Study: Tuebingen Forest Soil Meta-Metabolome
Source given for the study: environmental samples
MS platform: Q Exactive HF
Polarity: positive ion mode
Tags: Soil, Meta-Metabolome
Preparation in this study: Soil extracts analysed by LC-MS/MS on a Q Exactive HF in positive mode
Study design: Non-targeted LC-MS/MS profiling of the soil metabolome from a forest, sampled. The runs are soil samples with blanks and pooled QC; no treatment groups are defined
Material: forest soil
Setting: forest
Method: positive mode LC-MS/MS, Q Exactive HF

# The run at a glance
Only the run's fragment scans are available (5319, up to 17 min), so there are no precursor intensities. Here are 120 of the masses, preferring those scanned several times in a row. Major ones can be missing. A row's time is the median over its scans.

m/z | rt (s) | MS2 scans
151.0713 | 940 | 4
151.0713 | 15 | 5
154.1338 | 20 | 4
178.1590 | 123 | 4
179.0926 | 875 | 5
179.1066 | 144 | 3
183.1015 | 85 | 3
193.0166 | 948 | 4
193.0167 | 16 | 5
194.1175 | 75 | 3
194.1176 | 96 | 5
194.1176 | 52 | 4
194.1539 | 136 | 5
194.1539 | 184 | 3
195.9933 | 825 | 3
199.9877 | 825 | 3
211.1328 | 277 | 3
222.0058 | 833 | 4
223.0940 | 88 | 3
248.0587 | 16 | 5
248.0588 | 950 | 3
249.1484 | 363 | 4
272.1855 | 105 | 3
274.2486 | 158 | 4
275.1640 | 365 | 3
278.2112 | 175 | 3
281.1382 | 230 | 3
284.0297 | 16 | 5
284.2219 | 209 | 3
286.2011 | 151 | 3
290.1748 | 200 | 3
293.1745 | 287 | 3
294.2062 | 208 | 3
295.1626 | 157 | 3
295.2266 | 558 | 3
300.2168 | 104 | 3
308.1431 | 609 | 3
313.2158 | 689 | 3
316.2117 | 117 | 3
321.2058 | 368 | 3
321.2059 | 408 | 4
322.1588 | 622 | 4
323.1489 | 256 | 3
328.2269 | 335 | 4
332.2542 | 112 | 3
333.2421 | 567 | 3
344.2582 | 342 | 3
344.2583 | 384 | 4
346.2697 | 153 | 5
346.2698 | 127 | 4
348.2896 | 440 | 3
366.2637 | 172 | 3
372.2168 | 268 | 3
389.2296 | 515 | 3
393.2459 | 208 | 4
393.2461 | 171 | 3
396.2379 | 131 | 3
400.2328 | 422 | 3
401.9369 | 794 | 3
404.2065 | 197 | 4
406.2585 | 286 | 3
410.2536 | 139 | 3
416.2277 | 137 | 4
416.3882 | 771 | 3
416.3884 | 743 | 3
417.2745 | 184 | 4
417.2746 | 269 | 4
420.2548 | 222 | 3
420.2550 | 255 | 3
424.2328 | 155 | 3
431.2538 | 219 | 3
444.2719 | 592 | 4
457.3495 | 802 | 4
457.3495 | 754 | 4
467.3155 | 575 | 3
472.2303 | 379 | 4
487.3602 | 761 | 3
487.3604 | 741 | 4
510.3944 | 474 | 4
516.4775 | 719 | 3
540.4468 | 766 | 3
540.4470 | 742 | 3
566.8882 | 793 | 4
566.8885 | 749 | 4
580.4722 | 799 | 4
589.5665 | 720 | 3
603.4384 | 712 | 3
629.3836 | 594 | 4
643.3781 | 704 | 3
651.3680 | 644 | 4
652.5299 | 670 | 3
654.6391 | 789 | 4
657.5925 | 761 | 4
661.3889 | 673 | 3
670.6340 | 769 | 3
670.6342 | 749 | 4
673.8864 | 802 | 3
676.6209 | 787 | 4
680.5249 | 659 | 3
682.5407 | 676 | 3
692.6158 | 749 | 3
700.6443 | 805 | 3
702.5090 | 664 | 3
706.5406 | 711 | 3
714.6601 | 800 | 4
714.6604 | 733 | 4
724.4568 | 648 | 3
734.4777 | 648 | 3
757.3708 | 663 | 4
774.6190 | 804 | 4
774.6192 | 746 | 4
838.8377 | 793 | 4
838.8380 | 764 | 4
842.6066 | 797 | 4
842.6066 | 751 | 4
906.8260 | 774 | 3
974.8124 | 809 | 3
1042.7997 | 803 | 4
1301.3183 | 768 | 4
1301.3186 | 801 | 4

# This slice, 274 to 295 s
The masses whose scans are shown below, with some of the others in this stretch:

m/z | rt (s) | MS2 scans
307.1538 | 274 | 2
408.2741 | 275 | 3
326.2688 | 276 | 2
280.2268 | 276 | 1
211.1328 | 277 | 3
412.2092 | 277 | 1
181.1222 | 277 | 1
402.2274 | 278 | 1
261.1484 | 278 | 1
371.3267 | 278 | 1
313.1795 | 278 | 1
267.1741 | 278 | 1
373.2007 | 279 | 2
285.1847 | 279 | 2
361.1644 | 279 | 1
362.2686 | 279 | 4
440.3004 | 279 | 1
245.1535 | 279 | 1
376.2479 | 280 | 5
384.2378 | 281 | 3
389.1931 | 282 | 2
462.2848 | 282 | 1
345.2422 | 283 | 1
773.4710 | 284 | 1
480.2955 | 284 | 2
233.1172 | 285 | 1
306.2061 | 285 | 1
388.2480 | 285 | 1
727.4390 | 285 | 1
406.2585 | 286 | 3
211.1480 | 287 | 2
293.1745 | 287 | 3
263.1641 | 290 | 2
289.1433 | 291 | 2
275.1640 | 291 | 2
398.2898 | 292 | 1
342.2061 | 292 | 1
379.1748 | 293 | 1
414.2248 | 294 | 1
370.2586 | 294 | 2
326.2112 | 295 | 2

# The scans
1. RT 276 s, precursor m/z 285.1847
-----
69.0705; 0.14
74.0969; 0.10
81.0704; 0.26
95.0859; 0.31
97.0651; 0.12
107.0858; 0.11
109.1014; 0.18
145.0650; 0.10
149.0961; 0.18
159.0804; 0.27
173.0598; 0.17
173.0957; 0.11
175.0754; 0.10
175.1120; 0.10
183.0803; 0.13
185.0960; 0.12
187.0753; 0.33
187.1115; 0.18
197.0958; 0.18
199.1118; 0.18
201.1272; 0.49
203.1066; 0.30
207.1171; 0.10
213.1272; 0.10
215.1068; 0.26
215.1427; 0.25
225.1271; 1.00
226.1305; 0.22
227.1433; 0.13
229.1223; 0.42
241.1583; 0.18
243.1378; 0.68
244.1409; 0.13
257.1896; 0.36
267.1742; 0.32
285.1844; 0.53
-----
Composition C19H25O2+; not identified further. Estimated probability 1.00.
Assigned peaks:
  69.0705 = C5H9+
  81.0704 = C6H9+
  95.0859 = C7H11+
  97.0651 = C6H9O+
  107.0858 = C8H11+
  109.1014 = C8H13+
  145.0650 = C10H9O+
  159.0804 = C11H11O+
  173.0598 = C11H9O2+
  173.0957 = C12H13O+
  175.0754 = C11H11O2+
  175.1120 = C12H15O+
  183.0803 = C13H11O+
  185.0960 = C13H13O+
  187.0753 = C12H11O2+ (C7H14 lost)
  187.1115 = C13H15O+ (C6H10O lost)
  197.0958 = C14H13O+ (C5H12O lost)
  199.1118 = C14H15O+ (C5H10O lost)
  201.1272 = C14H17O+ (C5H8O lost)
  203.1066 = C13H15O2+ (C6H10 lost)
  207.1171 = C16H15+
  213.1272 = C15H17O+ (C4H8O lost)
  215.1068 = C14H15O2+ (C5H10 lost)
  215.1427 = C15H19O+ (C4H6O lost)
  225.1271 = C16H17O+ (C3H8O lost)
  227.1433 = C16H19O+ (C3H6O lost)
  229.1223 = C15H17O2+ (C4H8 lost)
  241.1583 = C17H21O+ (C2H4O lost)
  243.1378 = C16H19O2+ (C3H6 lost)
  257.1896 = C18H25O+ (CO lost)
  267.1742 = C19H23O+ (H2O lost)
  285.1844 = C19H25O2+ (precursor)

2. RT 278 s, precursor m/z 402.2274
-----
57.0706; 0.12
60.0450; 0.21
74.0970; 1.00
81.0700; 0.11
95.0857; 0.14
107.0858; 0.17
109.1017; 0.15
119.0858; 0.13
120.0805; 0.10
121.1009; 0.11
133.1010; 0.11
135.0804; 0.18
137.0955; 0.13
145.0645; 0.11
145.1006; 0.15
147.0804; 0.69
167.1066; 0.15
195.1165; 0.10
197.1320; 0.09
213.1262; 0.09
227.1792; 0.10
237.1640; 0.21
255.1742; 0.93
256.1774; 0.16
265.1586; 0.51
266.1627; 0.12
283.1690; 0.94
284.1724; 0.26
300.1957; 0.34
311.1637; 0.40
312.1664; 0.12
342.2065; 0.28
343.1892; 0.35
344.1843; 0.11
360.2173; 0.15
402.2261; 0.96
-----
Tentative composition C23H32NO5+. Estimated probability 0.65.
Assigned peaks:
  57.0706 = C4H9+
  60.0450 = C2H6NO+
  74.0970 = C4H12N+
  81.0700 = C6H9+
  95.0857 = C7H11+
  107.0858 = C8H11+
  109.1017 = C8H13+
  119.0858 = C9H11+
  120.0805 = C8H10N+
  135.0804 = C9H11O+
  137.0955 = C9H13O+
  145.0645 = C10H9O+
  147.0804 = C10H11O+
  167.1066 = C10H15O2+
  195.1165 = C15H15+
  197.1320 = C15H17+
  227.1792 = C17H23+
  237.1640 = C18H21+
  255.1742 = C18H23O+
  265.1586 = C19H21O+
  283.1690 = C19H23O2+
  300.1957 = C19H26NO2+
  311.1637 = C20H23O3+ (C3H9NO2 lost)
  342.2065 = C21H28NO3+ (C2H4O2 lost)
  360.2173 = C21H30NO4+ (C2H2O lost)
  402.2261 = C23H32NO5+ (precursor)

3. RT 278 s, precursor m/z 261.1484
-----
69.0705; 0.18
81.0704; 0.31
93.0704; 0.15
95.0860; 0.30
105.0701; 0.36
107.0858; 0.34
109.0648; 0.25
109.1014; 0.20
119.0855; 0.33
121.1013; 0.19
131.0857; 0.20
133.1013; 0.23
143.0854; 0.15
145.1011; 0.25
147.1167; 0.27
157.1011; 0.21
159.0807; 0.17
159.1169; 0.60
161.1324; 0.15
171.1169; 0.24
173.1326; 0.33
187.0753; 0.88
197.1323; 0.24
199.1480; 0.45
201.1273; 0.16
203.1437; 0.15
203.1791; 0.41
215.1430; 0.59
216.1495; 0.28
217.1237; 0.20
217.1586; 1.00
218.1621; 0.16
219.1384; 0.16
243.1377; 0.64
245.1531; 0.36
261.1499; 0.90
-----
Composition C16H21O3+; not identified further. Estimated probability 0.99.
Assigned peaks:
  69.0705 = C5H9+
  81.0704 = C6H9+
  93.0704 = C7H9+
  95.0860 = C7H11+
  105.0701 = C8H9+
  107.0858 = C8H11+
  109.0648 = C7H9O+
  109.1014 = C8H13+
  119.0855 = C9H11+
  143.0854 = C11H11+
  157.1011 = C12H13+
  159.0807 = C11H11O+
  161.1324 = C12H17+
  171.1169 = C13H15+ (C3H6O3 lost)
  187.0753 = C12H11O2+ (C4H10O lost)
  197.1323 = C15H17+ (CH2O2 + H2O lost)
  199.1480 = C15H19+ (CH2O3 lost)
  201.1273 = C14H17O+ (C2H4O2 lost)
  203.1437 = C14H19O+ (C2H2O2 lost)
  215.1430 = C15H19O+ (CH2O2 lost)
  217.1586 = C15H21O+ (CO2 lost)
  219.1384 = C14H19O2+ (C2H2O lost)
  243.1377 = C16H19O2+ (H2O lost)
  261.1499 = C16H21O3+ (precursor)

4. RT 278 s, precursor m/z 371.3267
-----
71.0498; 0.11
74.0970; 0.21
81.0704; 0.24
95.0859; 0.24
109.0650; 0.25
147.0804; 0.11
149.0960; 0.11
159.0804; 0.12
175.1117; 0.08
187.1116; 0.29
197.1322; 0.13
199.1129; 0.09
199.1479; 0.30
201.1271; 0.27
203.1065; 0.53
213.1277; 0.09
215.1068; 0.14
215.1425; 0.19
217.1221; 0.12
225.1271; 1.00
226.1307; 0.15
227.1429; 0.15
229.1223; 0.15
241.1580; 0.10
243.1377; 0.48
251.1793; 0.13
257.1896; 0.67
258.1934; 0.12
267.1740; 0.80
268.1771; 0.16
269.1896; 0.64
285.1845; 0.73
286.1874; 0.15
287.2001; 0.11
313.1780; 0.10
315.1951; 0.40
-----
Small ions: 159.0804 C11H11O+, 147.0804 C10H11O+, 109.0650 C7H9O+, 95.0859 C7H11+, 81.0704 C6H9+, 74.0970 C4H12N+. Formula: undetermined. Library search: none.

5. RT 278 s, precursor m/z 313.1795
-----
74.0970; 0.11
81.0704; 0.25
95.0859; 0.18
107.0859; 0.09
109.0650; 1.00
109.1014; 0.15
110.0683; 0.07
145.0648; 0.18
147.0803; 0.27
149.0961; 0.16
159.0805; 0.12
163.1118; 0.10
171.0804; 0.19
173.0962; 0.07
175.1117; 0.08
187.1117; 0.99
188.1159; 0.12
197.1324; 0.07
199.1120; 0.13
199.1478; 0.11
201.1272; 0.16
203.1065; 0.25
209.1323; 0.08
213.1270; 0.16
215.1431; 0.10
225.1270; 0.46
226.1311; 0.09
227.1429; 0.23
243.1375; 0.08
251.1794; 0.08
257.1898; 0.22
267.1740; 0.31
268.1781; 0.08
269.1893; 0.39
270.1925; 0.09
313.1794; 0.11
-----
Composition C20H25O3+; not identified further. Estimated probability 1.00.
Assigned peaks:
  81.0704 = C6H9+
  95.0859 = C7H11+
  107.0859 = C8H11+
  109.0650 = C7H9O+
  109.1014 = C8H13+
  145.0648 = C10H9O+
  147.0803 = C10H11O+
  159.0805 = C11H11O+
  163.1118 = C11H15O+
  171.0804 = C12H11O+
  173.0962 = C12H13O+
  175.1117 = C12H15O+
  187.1117 = C13H15O+
  197.1324 = C15H17+
  199.1120 = C14H15O+
  199.1478 = C15H19+
  201.1272 = C14H17O+
  203.1065 = C13H15O2+
  209.1323 = C16H17+
  213.1270 = C15H17O+
  215.1431 = C15H19O+ (C5H6O2 lost)
  225.1270 = C16H17O+ (C4H8O2 lost)
  227.1429 = C16H19O+ (C4H6O2 lost)
  243.1375 = C16H19O2+ (C4H6O lost)
  251.1794 = C19H23+ (CH2O3 lost)
  257.1898 = C18H25O+ (C2O2 lost)
  267.1740 = C19H23O+ (CH2O2 lost)
  313.1794 = C20H25O3+ (precursor)

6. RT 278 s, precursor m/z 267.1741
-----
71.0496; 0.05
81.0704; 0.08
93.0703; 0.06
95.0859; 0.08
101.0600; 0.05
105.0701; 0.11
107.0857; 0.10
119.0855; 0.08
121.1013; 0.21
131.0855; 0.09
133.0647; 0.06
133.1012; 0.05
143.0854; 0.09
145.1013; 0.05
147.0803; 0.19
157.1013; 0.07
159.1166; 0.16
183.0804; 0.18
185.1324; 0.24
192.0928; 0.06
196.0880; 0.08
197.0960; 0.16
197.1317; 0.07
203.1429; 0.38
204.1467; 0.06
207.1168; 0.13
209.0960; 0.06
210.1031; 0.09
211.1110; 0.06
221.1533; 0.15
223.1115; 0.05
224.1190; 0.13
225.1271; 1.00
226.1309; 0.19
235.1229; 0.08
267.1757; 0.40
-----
Tentative composition C19H23O+. Estimated probability 0.87.
Assigned peaks:
  71.0496 = C4H7O+
  81.0704 = C6H9+
  93.0703 = C7H9+
  95.0859 = C7H11+
  105.0701 = C8H9+
  107.0857 = C8H11+
  119.0855 = C9H11+
  133.0647 = C9H9O+
  143.0854 = C11H11+
  147.0803 = C10H11O+
  157.1013 = C12H13+
  183.0804 = C13H11O+ (C6H12 lost)
  185.1324 = C14H17+ (C5H6O lost)
  197.0960 = C14H13O+ (C5H10 lost)
  203.1429 = C14H19O+ (C5H4 lost)
  207.1168 = C16H15+ (C3H8O lost)
  209.0960 = C15H13O+ (C4H10 lost)
  223.1115 = C16H15O+ (C3H8 lost)
  224.1190 = C16H16O+•
  225.1271 = C16H17O+ (C3H6 lost)
  267.1757 = C19H23O+ (precursor)
Structure candidates, most likely first:
  Methyltrienolone, CC1(O)CCC2C3CCC4=CC(=O)CCC4=C3C=CC21C as [M+H-H2O]+ 0.07
  4-benzylidene-2,6-di(propan-2-yl)cyclohexa-2,5-dien-1-one, CC(C)C1=CC(=Cc2ccccc2)C=C(C(C)C)C1=O as [M+H]+ 0.03
  none of these 0.90

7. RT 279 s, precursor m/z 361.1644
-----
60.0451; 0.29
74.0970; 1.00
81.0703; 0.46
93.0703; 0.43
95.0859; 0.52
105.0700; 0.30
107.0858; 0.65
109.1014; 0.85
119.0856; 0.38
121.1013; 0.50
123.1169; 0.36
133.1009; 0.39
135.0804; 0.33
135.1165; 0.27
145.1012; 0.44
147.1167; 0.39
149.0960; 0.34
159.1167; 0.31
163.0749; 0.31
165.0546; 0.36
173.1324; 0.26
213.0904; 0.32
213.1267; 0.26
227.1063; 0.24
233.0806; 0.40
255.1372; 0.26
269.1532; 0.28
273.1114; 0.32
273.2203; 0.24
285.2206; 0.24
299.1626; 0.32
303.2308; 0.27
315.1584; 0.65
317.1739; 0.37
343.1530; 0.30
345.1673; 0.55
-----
Composition C20H25O6+; not identified further. Estimated probability 0.99.
Assigned peaks:
  81.0703 = C6H9+
  93.0703 = C7H9+
  95.0859 = C7H11+
  105.0700 = C8H9+
  107.0858 = C8H11+
  109.1014 = C8H13+
  119.0856 = C9H11+
  135.0804 = C9H11O+
  163.0749 = C10H11O2+
  165.0546 = C9H9O3+
  213.0904 = C14H13O2+
  227.1063 = C15H15O2+
  233.0806 = C13H13O4+
  269.1532 = C18H21O2+ (C2H4O4 lost)

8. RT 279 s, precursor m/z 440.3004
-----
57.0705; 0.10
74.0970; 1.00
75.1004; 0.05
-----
Tentative composition C24H42NO6+. Estimated probability 0.57.
Assigned peaks:
  57.0705 = C4H9+
  74.0970 = C4H12N+

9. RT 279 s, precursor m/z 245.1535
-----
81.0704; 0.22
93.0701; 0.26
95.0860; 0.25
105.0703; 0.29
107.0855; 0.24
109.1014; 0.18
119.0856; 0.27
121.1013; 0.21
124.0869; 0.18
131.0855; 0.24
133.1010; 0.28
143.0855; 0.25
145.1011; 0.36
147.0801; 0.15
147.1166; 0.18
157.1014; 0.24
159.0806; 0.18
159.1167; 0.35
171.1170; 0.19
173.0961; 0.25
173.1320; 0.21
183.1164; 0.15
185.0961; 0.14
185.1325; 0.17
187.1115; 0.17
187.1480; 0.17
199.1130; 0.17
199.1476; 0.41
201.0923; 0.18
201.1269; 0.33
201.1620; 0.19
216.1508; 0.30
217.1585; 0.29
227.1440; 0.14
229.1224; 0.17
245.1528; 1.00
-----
Composition C16H21O2+; not identified further. Estimated probability 0.99.
Assigned peaks:
  81.0704 = C6H9+
  93.0701 = C7H9+
  95.0860 = C7H11+
  105.0703 = C8H9+
  107.0855 = C8H11+
  109.1014 = C8H13+
  119.0856 = C9H11+
  143.0855 = C11H11+
  147.0801 = C10H11O+ (C6H10O lost)
  157.1014 = C12H13+ (C4H8O2 lost)
  159.0806 = C11H11O+ (C5H10O lost)
  171.1170 = C13H15+ (C3H6O2 lost)
  173.0961 = C12H13O+ (C4H8O lost)
  183.1164 = C14H15+ (C2H6O2 lost)
  185.0961 = C13H13O+ (C3H8O lost)
  185.1325 = C14H17+ (C2H4O2 lost)
  187.1115 = C13H15O+ (C3H6O lost)
  187.1480 = C14H19+ (C2H2O2 lost)
  199.1130 = C14H15O+ (C2H6O lost)
  199.1476 = C15H19+ (CH2O2 lost)
  201.1269 = C14H17O+ (C2H4O lost)
  216.1508 = C15H20O+•
  217.1585 = C15H21O+ (CO lost)
  227.1440 = C16H19O+ (H2O lost)
  229.1224 = C15H17O2+ (CH4 lost)
  245.1528 = C16H21O2+ (precursor)

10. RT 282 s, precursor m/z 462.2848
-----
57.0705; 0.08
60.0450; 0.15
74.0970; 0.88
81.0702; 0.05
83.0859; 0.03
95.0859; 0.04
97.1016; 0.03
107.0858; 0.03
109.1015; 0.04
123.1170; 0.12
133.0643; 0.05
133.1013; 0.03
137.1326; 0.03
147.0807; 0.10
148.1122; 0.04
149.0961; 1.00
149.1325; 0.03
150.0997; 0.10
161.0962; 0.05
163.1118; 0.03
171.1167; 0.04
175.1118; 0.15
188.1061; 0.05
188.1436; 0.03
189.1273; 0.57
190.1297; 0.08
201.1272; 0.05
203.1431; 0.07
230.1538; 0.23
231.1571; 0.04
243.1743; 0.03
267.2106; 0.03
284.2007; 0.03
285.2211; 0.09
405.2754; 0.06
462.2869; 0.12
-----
Tentative composition C26H40NO6+. Estimated probability 0.79.
Assigned peaks:
  57.0705 = C4H9+
  60.0450 = C2H6NO+
  74.0970 = C4H12N+
  81.0702 = C6H9+
  109.1015 = C8H13+
  133.0643 = C9H9O+
  147.0807 = C10H11O+
  148.1122 = C10H14N+
  161.0962 = C11H13O+
  175.1118 = C12H15O+
  189.1273 = C13H17O+
  201.1272 = C14H17O+
  203.1431 = C14H19O+
  230.1538 = C15H20NO+
  285.2211 = C20H29O+
  462.2869 = C26H40NO6+ (precursor)

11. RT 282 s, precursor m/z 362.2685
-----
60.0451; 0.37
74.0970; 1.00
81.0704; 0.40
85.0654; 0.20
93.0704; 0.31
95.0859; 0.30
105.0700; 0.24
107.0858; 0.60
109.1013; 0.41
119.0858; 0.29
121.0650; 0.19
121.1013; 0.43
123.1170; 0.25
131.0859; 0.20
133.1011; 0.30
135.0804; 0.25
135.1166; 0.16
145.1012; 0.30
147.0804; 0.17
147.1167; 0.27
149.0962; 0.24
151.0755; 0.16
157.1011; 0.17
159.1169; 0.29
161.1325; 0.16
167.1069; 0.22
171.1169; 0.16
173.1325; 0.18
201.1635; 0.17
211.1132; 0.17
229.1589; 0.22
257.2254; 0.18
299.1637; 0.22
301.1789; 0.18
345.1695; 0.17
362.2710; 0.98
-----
Composition C22H36NO3+; not identified further. Estimated probability 1.00.
Assigned peaks:
  81.0704 = C6H9+
  85.0654 = C5H9O+
  93.0704 = C7H9+
  95.0859 = C7H11+
  105.0700 = C8H9+
  107.0858 = C8H11+
  109.1013 = C8H13+
  119.0858 = C9H11+
  121.0650 = C8H9O+
  135.0804 = C9H11O+
  147.0804 = C10H11O+
  151.0755 = C9H11O2+
  157.1011 = C12H13+
  161.1325 = C12H17+
  167.1069 = C10H15O2+
  171.1169 = C13H15+
  201.1635 = C15H21+
  229.1589 = C16H21O+
  362.2710 = C22H36NO3+ (precursor)

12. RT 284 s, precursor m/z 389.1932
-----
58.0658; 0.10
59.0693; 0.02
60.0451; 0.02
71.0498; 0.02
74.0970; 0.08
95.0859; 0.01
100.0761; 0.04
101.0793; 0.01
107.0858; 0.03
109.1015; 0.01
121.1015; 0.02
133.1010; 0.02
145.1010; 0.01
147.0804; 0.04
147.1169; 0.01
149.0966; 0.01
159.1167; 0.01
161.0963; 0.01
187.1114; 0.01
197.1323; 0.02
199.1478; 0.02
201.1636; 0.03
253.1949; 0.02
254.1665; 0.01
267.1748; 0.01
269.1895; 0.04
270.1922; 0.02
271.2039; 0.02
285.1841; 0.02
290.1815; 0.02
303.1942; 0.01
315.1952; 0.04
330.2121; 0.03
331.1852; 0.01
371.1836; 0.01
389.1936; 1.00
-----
C20H30NaO6+; most likely C20H30O6 as [M+Na]+. No structure assigned. Estimated probability 0.70.
Assigned peaks:
  71.0498 = C4H7O+
  95.0859 = C7H11+
  107.0858 = C8H11+
  109.1015 = C8H13+
  147.0804 = C10H11O+
  161.0963 = C11H13O+
  187.1114 = C13H15O+
  197.1323 = C15H17+
  199.1478 = C15H19+
  201.1636 = C15H21+
  253.1949 = C19H25+
  254.1665 = C18H22O+•
  267.1748 = C19H23O+
  269.1895 = C19H25O+
  271.2039 = C17H28NaO+
  303.1942 = C17H28NaO3+ (C3H2O3 lost)
  315.1952 = C20H27O3+
  371.1836 = C20H28NaO5+ (H2O lost)
  389.1936 = C20H30NaO6+ (precursor)

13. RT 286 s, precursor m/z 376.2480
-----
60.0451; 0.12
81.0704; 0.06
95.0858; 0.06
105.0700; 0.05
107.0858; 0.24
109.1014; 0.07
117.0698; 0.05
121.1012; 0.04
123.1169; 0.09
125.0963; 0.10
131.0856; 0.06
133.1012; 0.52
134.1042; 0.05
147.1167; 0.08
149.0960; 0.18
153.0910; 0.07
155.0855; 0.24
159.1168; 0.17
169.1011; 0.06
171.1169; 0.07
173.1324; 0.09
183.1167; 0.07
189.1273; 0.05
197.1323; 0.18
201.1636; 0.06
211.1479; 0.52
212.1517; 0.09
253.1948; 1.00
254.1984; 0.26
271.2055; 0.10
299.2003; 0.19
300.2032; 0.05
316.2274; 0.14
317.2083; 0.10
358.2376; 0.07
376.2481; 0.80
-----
Composition C22H34NO4+; not identified further. Estimated probability 1.00.
Assigned peaks:
  81.0704 = C6H9+
  95.0858 = C7H11+
  105.0700 = C8H9+
  107.0858 = C8H11+
  109.1014 = C8H13+
  117.0698 = C9H9+
  125.0963 = C8H13O+
  153.0910 = C9H13O2+
  155.0855 = C12H11+
  169.1011 = C13H13+
  171.1169 = C13H15+
  183.1167 = C14H15+
  189.1273 = C13H17O+
  197.1323 = C15H17+
  201.1636 = C15H21+
  211.1479 = C16H19+
  253.1948 = C19H25+
  271.2055 = C19H27O+
  299.2003 = C20H27O2+ (C2H7NO2 lost)
  316.2274 = C20H30NO2+ (C2H4O2 lost)
  358.2376 = C22H32NO3+ (H2O lost)
  376.2481 = C22H34NO4+ (precursor)

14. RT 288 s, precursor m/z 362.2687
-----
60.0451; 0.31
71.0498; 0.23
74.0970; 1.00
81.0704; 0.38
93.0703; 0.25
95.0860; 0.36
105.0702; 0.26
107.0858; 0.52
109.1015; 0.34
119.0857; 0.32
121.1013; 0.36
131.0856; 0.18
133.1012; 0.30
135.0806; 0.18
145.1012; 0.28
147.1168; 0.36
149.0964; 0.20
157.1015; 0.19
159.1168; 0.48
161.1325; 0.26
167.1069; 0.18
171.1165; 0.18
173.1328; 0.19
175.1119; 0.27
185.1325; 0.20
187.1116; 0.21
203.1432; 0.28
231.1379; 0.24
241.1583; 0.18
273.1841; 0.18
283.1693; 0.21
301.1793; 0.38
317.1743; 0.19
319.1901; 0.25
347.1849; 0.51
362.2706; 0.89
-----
Composition C22H36NO3+; not identified further. Estimated probability 1.00.
Assigned peaks:
  60.0451 = C2H6NO+
  71.0498 = C4H7O+
  74.0970 = C4H12N+
  81.0704 = C6H9+
  93.0703 = C7H9+
  95.0860 = C7H11+
  105.0702 = C8H9+
  107.0858 = C8H11+
  109.1015 = C8H13+
  119.0857 = C9H11+
  135.0806 = C9H11O+
  157.1015 = C12H13+
  161.1325 = C12H17+
  167.1069 = C10H15O2+
  171.1165 = C13H15+
  175.1119 = C12H15O+
  185.1325 = C14H17+
  187.1116 = C13H15O+
  203.1432 = C14H19O+
  231.1379 = C15H19O2+
  362.2706 = C22H36NO3+ (precursor)

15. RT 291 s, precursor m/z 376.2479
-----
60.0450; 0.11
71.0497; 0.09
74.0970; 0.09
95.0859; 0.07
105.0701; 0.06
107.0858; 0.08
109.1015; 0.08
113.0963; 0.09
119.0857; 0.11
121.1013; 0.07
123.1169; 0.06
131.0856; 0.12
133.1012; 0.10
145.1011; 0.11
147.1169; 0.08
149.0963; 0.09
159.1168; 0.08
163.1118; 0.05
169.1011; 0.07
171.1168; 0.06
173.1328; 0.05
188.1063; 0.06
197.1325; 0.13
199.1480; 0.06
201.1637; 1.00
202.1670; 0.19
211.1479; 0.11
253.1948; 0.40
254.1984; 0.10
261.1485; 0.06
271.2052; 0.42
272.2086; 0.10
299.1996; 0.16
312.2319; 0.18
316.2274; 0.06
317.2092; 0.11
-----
C22H34NO4+; most likely C22H33NO4 as [M+H]+. No structure assigned. Estimated probability 0.84.
Assigned peaks:
  60.0450 = C2H6NO+
  71.0497 = C4H7O+
  74.0970 = C4H12N+
  95.0859 = C7H11+
  105.0701 = C8H9+
  107.0858 = C8H11+
  109.1015 = C8H13+
  113.0963 = C7H13O+
  119.0857 = C9H11+
  163.1118 = C11H15O+
  169.1011 = C13H13+
  171.1168 = C13H15+
  197.1325 = C15H17+
  199.1480 = C15H19+
  201.1637 = C15H21+
  211.1479 = C16H19+
  253.1948 = C19H25+
  261.1485 = C16H21O3+
  271.2052 = C19H27O+
  312.2319 = C21H30NO+ (CH2O2 + H2O lost)
  316.2274 = C20H30NO2+ (C2H4O2 lost)

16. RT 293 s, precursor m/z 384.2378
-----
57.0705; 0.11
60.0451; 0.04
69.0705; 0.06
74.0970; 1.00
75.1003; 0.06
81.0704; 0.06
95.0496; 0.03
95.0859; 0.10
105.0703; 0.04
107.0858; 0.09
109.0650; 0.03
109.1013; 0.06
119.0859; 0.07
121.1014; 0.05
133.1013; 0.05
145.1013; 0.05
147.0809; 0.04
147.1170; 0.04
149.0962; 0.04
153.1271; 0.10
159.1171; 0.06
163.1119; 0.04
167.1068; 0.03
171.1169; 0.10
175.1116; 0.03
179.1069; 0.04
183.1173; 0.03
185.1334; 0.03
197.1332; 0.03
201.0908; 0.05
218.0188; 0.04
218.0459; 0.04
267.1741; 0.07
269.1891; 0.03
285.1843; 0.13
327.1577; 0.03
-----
Elutes with scan 12, and the two masses fit one molecule, C20H30O6, as [M+Na]+ there and [M+NH4]+ here. So this ion is probably C20H34NO6+.
Assigned peaks:
  57.0705 = C4H9+
  69.0705 = C5H9+
  81.0704 = C6H9+
  95.0859 = C7H11+
  105.0703 = C8H9+
  107.0858 = C8H11+
  109.1013 = C8H13+
  119.0859 = C9H11+
  147.0809 = C10H11O+
  153.1271 = C10H17O+
  163.1119 = C11H15O+
  171.1169 = C13H15+
  179.1069 = C11H15O2+
  201.0908 = C13H13O2+
  267.1741 = C19H23O+

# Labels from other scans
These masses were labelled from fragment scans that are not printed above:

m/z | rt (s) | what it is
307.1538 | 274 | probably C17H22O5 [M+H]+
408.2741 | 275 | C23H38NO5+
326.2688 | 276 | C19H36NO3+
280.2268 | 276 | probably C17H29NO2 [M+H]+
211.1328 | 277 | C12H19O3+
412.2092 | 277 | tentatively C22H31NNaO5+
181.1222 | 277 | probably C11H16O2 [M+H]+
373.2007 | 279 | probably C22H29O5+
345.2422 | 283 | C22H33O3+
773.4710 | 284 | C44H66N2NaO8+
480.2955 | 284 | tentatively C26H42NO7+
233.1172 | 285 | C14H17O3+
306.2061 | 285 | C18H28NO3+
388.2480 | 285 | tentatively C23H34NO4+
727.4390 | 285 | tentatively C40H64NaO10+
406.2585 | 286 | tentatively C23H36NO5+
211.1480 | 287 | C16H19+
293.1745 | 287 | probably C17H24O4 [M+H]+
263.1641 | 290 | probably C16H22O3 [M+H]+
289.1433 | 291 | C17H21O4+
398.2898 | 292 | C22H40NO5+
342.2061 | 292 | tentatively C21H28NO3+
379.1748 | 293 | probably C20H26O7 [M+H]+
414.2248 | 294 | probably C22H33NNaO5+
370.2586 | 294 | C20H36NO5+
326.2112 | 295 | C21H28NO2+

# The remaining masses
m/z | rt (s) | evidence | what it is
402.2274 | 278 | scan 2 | tentatively C23H32NO5+
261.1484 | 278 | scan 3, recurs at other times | C16H21O3+ (perhaps background, or a peak's tail)
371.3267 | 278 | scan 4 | unknown
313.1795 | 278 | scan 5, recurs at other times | C20H25O3+ (perhaps background, or a peak's tail)
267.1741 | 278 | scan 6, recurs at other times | tentatively C19H23O+ (perhaps background, or a peak's tail)
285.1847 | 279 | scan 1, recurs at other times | C19H25O2+ (perhaps background, or a peak's tail)
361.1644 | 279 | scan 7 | C20H25O6+
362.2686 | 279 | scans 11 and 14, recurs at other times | C22H36NO3+ (perhaps background, or a peak's tail)
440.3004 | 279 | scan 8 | tentatively C24H42NO6+
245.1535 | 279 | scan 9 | C16H21O2+
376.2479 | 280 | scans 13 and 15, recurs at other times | probably C22H33NO4 [M+H]+ (perhaps background, or a peak's tail)
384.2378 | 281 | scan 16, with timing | probably [M+NH4]+ of the molecule that gives 389.1931 (C20H30O6)
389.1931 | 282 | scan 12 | probably C20H30O6 [M+Na]+
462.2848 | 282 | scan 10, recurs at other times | tentatively C26H40NO6+ (perhaps background, or a peak's tail)
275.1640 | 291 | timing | probably [M+H-H2O]+ of the molecule that gives 293.1745 (C17H24O4)

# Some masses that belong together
- At 282 s, 2 masses probably come from one molecule, C20H30O6: 389.1931 [M+Na]+ and 384.2378 [M+NH4]+.
- At 287 s, 2 masses probably come from one molecule, C17H24O4: 293.1745 [M+H]+ and 275.1640 [M+H-H2O]+.